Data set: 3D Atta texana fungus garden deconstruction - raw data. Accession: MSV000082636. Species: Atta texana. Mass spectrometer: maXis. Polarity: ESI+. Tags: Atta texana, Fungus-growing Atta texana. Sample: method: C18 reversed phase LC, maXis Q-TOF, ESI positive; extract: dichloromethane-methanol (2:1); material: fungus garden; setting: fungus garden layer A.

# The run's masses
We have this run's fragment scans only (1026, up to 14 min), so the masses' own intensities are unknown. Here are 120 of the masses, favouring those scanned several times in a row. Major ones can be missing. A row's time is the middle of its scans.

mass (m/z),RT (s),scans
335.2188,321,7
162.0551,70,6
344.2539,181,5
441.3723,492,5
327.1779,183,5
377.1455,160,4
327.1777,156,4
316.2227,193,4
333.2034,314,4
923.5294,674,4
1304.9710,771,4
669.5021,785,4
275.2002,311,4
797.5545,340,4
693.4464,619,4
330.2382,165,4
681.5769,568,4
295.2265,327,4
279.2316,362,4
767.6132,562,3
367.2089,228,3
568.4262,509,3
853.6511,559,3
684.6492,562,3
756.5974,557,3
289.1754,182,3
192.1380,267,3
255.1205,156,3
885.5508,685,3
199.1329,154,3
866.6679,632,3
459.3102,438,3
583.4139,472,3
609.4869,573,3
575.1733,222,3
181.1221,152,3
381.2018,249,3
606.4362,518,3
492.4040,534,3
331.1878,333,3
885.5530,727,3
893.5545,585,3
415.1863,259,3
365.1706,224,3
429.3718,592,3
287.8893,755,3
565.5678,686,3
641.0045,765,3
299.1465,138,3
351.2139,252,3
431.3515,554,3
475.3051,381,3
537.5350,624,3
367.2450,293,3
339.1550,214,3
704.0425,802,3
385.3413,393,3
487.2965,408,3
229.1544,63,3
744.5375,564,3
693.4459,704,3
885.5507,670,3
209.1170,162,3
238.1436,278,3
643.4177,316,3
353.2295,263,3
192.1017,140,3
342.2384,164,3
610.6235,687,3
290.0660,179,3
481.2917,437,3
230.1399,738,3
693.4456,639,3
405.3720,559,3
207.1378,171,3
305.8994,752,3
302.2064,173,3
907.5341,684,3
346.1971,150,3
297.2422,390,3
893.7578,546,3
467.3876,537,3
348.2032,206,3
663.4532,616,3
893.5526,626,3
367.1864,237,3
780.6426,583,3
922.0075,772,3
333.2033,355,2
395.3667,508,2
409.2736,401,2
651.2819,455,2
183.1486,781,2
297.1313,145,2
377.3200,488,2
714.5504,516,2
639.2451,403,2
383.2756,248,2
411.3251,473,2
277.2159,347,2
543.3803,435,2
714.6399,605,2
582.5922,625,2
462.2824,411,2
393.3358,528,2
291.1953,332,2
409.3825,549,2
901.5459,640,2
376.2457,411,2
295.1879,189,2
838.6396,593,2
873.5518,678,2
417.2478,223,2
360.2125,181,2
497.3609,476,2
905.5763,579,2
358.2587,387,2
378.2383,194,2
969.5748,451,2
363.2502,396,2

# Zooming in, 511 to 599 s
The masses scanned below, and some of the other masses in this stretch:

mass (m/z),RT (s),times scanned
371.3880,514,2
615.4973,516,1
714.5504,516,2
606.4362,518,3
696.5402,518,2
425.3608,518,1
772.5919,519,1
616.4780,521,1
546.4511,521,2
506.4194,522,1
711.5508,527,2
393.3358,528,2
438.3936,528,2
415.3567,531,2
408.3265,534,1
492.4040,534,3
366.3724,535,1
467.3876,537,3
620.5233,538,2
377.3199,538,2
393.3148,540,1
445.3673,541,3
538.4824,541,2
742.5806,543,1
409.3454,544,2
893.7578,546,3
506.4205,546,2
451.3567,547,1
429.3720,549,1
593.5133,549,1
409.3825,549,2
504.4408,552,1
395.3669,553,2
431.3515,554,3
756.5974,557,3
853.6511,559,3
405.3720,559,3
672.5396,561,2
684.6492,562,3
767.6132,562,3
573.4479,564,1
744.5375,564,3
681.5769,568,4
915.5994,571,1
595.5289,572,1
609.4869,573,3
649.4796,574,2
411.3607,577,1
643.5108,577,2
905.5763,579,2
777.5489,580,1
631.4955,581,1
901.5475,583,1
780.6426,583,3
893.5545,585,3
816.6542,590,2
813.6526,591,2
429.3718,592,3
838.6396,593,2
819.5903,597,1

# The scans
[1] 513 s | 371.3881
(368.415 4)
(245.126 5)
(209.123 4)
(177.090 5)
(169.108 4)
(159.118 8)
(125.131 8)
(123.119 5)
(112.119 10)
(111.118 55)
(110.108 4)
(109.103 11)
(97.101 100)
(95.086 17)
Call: Best ion formula, uncertain: C24H51O2+. A better scan would help confirm this.
Peak assignments: 97.101 C7H13+; 95.086 C7H11+

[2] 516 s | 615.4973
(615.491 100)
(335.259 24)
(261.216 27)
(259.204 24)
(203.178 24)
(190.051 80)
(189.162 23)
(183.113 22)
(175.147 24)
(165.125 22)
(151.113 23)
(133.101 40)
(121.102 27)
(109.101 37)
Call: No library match. Formula: undetermined. Low-mass fragments fit 109.101 C8H13+.

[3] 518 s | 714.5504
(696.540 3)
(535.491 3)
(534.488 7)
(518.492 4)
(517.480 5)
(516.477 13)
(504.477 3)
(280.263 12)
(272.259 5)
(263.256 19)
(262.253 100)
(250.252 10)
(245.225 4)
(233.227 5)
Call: Tentatively the lipid HexCer 34:2;O3 (C40H75NO9, [M+H]+).
Peak assignments: 534.488 C34H64NO3+; 518.492 C34H64NO2+; 516.477 C34H62NO2+; 280.263 C18H34NO+; 272.259 C16H34NO2+; 262.253 C18H32N+; 250.252 C17H32N+; 245.225 C18H29+; 233.227 C17H29+

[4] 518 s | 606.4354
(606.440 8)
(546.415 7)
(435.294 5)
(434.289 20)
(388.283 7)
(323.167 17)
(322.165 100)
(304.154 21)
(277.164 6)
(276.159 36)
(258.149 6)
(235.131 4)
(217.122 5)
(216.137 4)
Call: Best ion formula, uncertain: C35H60NO7+. A better scan would help confirm this.
Peak assignments: 606.440 precursor; 546.415 C33H56NO5+ (C2H4O2 lost); 434.289 C25H40NO5+; 388.283 C24H38NO3+; 322.165 C17H24NO5+; 304.154 C17H22NO4+; 276.159 C16H22NO3+; 258.149 C16H20NO2+; 217.122 C14H17O2+

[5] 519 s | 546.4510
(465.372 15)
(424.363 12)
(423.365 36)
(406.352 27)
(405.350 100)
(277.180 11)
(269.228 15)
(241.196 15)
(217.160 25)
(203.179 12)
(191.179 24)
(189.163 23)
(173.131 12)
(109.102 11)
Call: Likely formula C34H56O4 ([M+NH4]+, ion C34H60NO4+).

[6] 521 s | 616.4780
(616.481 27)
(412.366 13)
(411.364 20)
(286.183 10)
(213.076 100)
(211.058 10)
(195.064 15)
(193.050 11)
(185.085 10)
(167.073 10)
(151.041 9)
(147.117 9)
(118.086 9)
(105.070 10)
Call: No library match. Formula: undetermined. Low-mass fragments fit 147.117 C11H15+, 118.086 C5H12NO2+, 105.070 C8H9+.

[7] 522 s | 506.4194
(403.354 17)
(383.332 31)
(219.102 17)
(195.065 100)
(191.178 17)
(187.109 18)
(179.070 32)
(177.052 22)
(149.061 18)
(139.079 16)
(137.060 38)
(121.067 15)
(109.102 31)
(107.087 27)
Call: Best ion formula, uncertain: C31H56NO4+.

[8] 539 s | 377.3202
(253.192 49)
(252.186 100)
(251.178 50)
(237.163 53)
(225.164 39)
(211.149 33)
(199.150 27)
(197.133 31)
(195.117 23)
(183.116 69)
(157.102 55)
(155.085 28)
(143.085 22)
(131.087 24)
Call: Best ion formula, uncertain: C28H41+.
Peak assignments: 252.186 C19H24+•; 251.178 C19H23+; 237.163 C18H21+; 225.164 C17H21+; 197.133 C15H17+; 195.117 C15H15+; 157.102 C12H13+; 155.085 C12H11+; 143.085 C11H11+
Structure candidates, most likely first: CC(C)C(C)C=CC(C)C1CC=C2C3=C(CCC21C)C1(C)CCC(O)CC1=CC3 as [M+H-H2O]+, p=8%; CC(C)C(C)C=CC(C)C1CCC2C3=CC=C4C=CCCC4(C)C3=CCC21C as [M+H]+, p=7%; something else, p=85%

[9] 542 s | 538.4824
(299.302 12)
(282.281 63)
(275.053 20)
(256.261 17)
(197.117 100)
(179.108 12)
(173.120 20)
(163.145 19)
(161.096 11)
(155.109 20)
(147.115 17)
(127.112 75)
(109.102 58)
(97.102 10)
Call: Best ion formula, uncertain: C33H64NO4+.
Peak assignments: 197.117 C11H17O3+; 173.120 C12H15N+•; 161.096 C11H13O+; 127.112 C8H15O+; 109.102 C8H13+
Structure candidates for C33H60O4 [M+NH4]+, most likely first: 7-[(11Z,14Z)-henicosa-11,14-dienoyl]oxydodecanoic acid, CCCCCCC=CCC=CCCCCCCCCCC(=O)OC(CCCCC)CCCCCC(=O)O, p=14%; 9-heptanoyloxyhexacosa-15,18-dienoic acid, CCCCCCCC=CCC=CCCCCCC(CCCCCCCC(=O)O)OC(=O)CCCCCC, p=7%; 10-[(9Z,12Z)-octadeca-9,12-dienoyl]oxypentadecanoic acid, CCCCCC=CCC=CCCCCCCCC(=O)OC(CCCCC)CCCCCCCCC(=O)O, p=4%; something else, p=75%

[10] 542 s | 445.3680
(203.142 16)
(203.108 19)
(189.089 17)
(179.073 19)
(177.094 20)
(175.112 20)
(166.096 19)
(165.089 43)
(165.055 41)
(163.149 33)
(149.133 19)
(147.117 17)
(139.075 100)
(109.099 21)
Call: Best ion formula, uncertain: C29H49O3+.

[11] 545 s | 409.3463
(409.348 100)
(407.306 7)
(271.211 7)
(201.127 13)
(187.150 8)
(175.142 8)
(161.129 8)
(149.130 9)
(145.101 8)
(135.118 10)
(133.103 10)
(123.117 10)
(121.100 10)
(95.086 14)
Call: Composition C29H45O+; not identified further.

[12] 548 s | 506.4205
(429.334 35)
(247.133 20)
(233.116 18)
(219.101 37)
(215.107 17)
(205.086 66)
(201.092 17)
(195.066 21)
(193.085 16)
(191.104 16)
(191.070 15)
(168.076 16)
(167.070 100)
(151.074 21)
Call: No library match. Formula candidates: C31H56NO4+, score 0.71. Under C31H56NO4+: assigned ions: 429.334 C28H45O3+, 247.133 C15H19O3+, 233.116 C14H17O3+, 219.101 C13H15O3+, 215.107 C14H15O2+, 205.086 C12H13O3+, 193.085 C11H13O3+, 191.070 C11H11O3+, 167.070 C9H11O3+, 151.074 C9H11O2+.

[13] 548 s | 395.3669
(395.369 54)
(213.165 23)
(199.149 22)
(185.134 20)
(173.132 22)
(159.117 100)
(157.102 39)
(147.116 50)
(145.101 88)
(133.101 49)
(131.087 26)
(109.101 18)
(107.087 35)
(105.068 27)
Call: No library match. Formula candidates: C29H47+, score 0.70. Under C29H47+: fragments: 213.165 C16H21+, 199.149 C15H19+, 173.132 C13H17+, 159.117 C12H15+, 147.116 C11H15+, 145.101 C11H13+, 109.101 C8H13+.

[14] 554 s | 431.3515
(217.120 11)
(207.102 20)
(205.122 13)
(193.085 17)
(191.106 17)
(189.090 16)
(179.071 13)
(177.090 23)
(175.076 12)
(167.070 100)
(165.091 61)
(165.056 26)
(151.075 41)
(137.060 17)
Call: Likely formula C28H46O3 ([M+H]+, ion C28H47O3+).
Peak assignments: 207.102 C12H15O3+; 205.122 C13H17O2+; 193.085 C11H13O3+; 191.106 C12H15O2+; 189.090 C12H13O2+; 179.071 C10H11O3+; 177.090 C11H13O2+; 175.076 C11H11O2+; 167.070 C9H11O3+; 165.091 C10H13O2+; 151.075 C9H11O2+; 137.060 C8H9O2+
Structure candidates for C28H46O3 [M+H]+, most likely first: CC1=C(C)C2=C(CCC(C)(CCCC(C)CCCC(C)CCCC(C)C)O2)C(=O)C1=O, p=11%; CC(=CCC1=C(O)C(C)=C(C)C(=O)C1=O)CCCC(C)CCCC(C)CCCC(C)C, p=6%; Cc1c(O)cc2c(c1C)OC(C)(CCCC(C)CCCC(C)CCCC(C)C)CC2=O, p=5%; Cc1c(O)cc2c(c1C=O)OC(C)(CCCC(C)CCCC(C)CCCC(C)C)CC2, p=3%; something else, p=75%

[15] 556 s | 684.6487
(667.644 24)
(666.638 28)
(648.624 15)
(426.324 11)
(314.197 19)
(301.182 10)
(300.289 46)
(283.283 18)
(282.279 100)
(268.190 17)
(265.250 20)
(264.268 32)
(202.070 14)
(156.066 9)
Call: Composition C42H86NO5+; not identified further.
Peak assignments: 666.638 C42H84NO4+ (H2O lost); 300.289 C18H38NO2+; 282.279 C18H36NO+; 268.190 C15H26NO3+; 264.268 C18H34N+; 156.066 C7H10NO3+

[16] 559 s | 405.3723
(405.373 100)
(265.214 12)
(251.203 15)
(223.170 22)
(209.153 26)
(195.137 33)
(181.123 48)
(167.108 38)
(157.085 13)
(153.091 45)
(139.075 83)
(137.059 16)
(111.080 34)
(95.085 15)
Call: Best ion formula, uncertain: C27H49O2+. A better scan would help confirm this.
Peak assignments: 405.373 precursor; 223.170 C14H23O2+; 209.153 C13H21O2+; 195.137 C12H19O2+; 181.123 C11H17O2+; 153.091 C9H13O2+; 139.075 C8H11O2+; 137.059 C8H9O2+; 111.080 C7H11O+; 95.085 C7H11+

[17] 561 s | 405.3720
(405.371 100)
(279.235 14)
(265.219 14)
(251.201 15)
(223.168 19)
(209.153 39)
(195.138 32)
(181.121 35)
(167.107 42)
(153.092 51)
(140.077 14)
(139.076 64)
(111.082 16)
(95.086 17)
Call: Best ion formula, uncertain: C27H49O2+. A better scan would help confirm this.
Peak assignments: 405.371 precursor; 251.201 C16H27O2+; 223.168 C14H23O2+; 209.153 C13H21O2+; 195.138 C12H19O2+; 181.121 C11H17O2+; 167.107 C10H15O2+; 153.092 C9H13O2+; 139.076 C8H11O2+; 95.086 C7H11+

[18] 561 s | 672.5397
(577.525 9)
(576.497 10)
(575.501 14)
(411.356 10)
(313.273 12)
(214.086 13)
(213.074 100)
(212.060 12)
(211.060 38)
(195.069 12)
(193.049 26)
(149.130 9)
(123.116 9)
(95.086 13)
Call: Best ion formula, uncertain: C38H74NO8+. A better scan would help confirm this.
Peak assignments: 576.497 C36H66NO4+; 575.501 C37H67O4+; 313.273 C19H37O3+; 214.086 C13H12NO2+; 211.060 C10H11O5+; 195.069 C13H9NO+•; 193.049 C10H9O4+; 123.116 C9H15+; 95.086 C7H11+

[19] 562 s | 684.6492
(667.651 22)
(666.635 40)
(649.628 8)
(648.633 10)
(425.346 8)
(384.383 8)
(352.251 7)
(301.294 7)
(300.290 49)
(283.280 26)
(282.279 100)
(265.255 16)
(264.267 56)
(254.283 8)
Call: Likely formula C42H85NO5 ([M+H]+, ion C42H86NO5+). A better scan would help confirm this.
Peak assignments: 666.635 C42H84NO4+ (H2O lost); 384.383 C24H50NO2+; 300.290 C18H38NO2+; 282.279 C18H36NO+; 254.283 C17H36N+

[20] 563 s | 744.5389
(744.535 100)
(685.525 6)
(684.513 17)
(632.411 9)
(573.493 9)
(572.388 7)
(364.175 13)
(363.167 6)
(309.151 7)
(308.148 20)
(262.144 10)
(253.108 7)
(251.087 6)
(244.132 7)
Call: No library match. Formula: undetermined.

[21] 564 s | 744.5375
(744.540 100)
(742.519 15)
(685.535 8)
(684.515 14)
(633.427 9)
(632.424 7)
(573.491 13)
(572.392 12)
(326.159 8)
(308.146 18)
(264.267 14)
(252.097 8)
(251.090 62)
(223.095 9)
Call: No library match. Formula: undetermined. Losses from the precursor: C2H4O2 to 684.515.

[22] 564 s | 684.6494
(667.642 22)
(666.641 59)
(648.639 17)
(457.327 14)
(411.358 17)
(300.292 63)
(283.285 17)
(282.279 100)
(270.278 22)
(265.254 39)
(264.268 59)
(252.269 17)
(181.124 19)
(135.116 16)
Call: Probably Cer 42:0;O4, C42H85NO5, as [M+H]+.
Peak assignments: 666.641 C42H84NO4+ (H2O lost); 282.279 C18H36NO+; 270.278 C17H36NO+; 264.268 C18H34N+; 252.269 C17H34N+

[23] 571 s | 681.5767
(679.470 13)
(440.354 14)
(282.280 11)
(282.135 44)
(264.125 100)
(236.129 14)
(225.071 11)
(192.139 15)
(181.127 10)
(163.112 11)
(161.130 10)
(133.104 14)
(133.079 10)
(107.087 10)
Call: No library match. Formula: undetermined. Low-mass fragments fit 163.112 C11H15O+.

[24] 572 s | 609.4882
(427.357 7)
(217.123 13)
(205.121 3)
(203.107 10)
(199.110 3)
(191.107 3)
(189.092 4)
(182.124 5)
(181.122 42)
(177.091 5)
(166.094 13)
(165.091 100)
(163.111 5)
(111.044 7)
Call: Best ion formula, uncertain: C40H65O4+.
Peak assignments: 427.357 C29H47O2+; 217.123 C14H17O2+; 203.107 C13H15O2+; 181.122 C11H17O2+; 177.091 C11H13O2+; 165.091 C10H13O2+; 163.111 C11H15O+; 111.044 C6H7O2+

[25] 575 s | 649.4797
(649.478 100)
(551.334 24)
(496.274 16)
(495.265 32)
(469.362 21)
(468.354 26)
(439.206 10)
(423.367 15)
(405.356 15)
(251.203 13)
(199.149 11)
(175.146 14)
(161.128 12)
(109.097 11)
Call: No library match. Formula: undetermined.

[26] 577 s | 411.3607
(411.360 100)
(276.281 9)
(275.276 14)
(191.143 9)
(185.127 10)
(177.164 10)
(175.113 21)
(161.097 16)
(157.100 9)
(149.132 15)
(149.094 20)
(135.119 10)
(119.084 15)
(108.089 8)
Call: Best ion formula, uncertain: C29H47O+.

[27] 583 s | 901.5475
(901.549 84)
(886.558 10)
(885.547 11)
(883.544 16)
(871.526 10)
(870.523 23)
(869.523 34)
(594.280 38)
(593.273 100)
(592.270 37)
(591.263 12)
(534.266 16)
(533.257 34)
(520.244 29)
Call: Best ion formula, uncertain: C55H73N4O7+. Another ion of the same compound would help confirm this.
Peak assignments: 901.549 precursor; 869.523 C54H69N4O6+ (CH4O lost); 593.273 C35H37N4O5+; 592.270 C37H38NO6+; 591.263 C35H35N4O5+; 533.257 C33H33N4O3+; 520.244 C29H34N3O6+

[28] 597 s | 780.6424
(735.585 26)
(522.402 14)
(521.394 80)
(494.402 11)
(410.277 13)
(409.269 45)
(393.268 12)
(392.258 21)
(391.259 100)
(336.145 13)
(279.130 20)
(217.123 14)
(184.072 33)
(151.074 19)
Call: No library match. Formula: undetermined. Losses from the precursor: C2H7N to 735.585.

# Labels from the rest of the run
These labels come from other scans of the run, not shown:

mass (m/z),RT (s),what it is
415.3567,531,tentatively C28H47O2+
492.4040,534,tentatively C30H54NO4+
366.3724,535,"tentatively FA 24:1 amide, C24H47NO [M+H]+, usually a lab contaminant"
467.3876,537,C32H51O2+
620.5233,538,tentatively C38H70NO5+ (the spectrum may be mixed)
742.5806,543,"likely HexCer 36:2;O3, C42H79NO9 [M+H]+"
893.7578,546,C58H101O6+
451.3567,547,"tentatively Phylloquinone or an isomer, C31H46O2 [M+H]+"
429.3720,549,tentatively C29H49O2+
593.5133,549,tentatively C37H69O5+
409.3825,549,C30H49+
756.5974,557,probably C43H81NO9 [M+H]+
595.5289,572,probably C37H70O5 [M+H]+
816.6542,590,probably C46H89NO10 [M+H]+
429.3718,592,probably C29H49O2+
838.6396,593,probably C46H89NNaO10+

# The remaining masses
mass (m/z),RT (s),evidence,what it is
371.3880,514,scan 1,tentatively C24H51O2+
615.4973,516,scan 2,unassigned
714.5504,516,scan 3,"tentatively HexCer 34:2;O3, C40H75NO9 [M+H]+"
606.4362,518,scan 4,tentatively C35H60NO7+
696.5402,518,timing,probably [M+H-H2O]+ of the molecule that gives 714.5504 (tentatively HexCer 34:2;O3)
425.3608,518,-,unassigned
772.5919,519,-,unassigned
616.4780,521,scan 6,unassigned
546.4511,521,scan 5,probably C34H56O4 [M+NH4]+
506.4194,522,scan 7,tentatively C31H56NO4+
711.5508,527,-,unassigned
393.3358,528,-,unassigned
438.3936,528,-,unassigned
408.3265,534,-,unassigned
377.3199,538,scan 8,tentatively C28H41+
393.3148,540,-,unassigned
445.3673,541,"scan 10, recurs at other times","tentatively C29H49O3+ (perhaps background, or a peak's tail)"
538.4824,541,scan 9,tentatively C33H64NO4+
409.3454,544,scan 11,probably C29H45O+
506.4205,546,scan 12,unassigned
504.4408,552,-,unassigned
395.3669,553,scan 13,unassigned
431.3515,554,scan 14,probably C28H46O3 [M+H]+
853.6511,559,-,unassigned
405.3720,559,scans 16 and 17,tentatively C27H49O2+
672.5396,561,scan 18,tentatively C38H74NO8+
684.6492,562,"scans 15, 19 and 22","likely Cer 42:0;O4, C42H85NO5 [M+H]+"
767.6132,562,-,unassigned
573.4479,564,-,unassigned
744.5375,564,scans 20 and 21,unassigned
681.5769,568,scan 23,unassigned
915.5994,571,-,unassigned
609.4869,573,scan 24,tentatively C40H65O4+
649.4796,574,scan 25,unassigned
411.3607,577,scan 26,tentatively C29H47O+
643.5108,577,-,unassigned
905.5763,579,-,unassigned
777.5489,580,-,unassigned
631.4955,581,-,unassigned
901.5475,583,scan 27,tentatively C55H73N4O7+
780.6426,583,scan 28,unassigned
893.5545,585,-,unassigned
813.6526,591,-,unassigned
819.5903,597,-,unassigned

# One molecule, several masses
- At 516 s, 2 masses probably come from one molecule, tentatively HexCer 34:2;O3 (C40H75NO9): 714.5504 [M+H]+ and 696.5402 [M+H-H2O]+.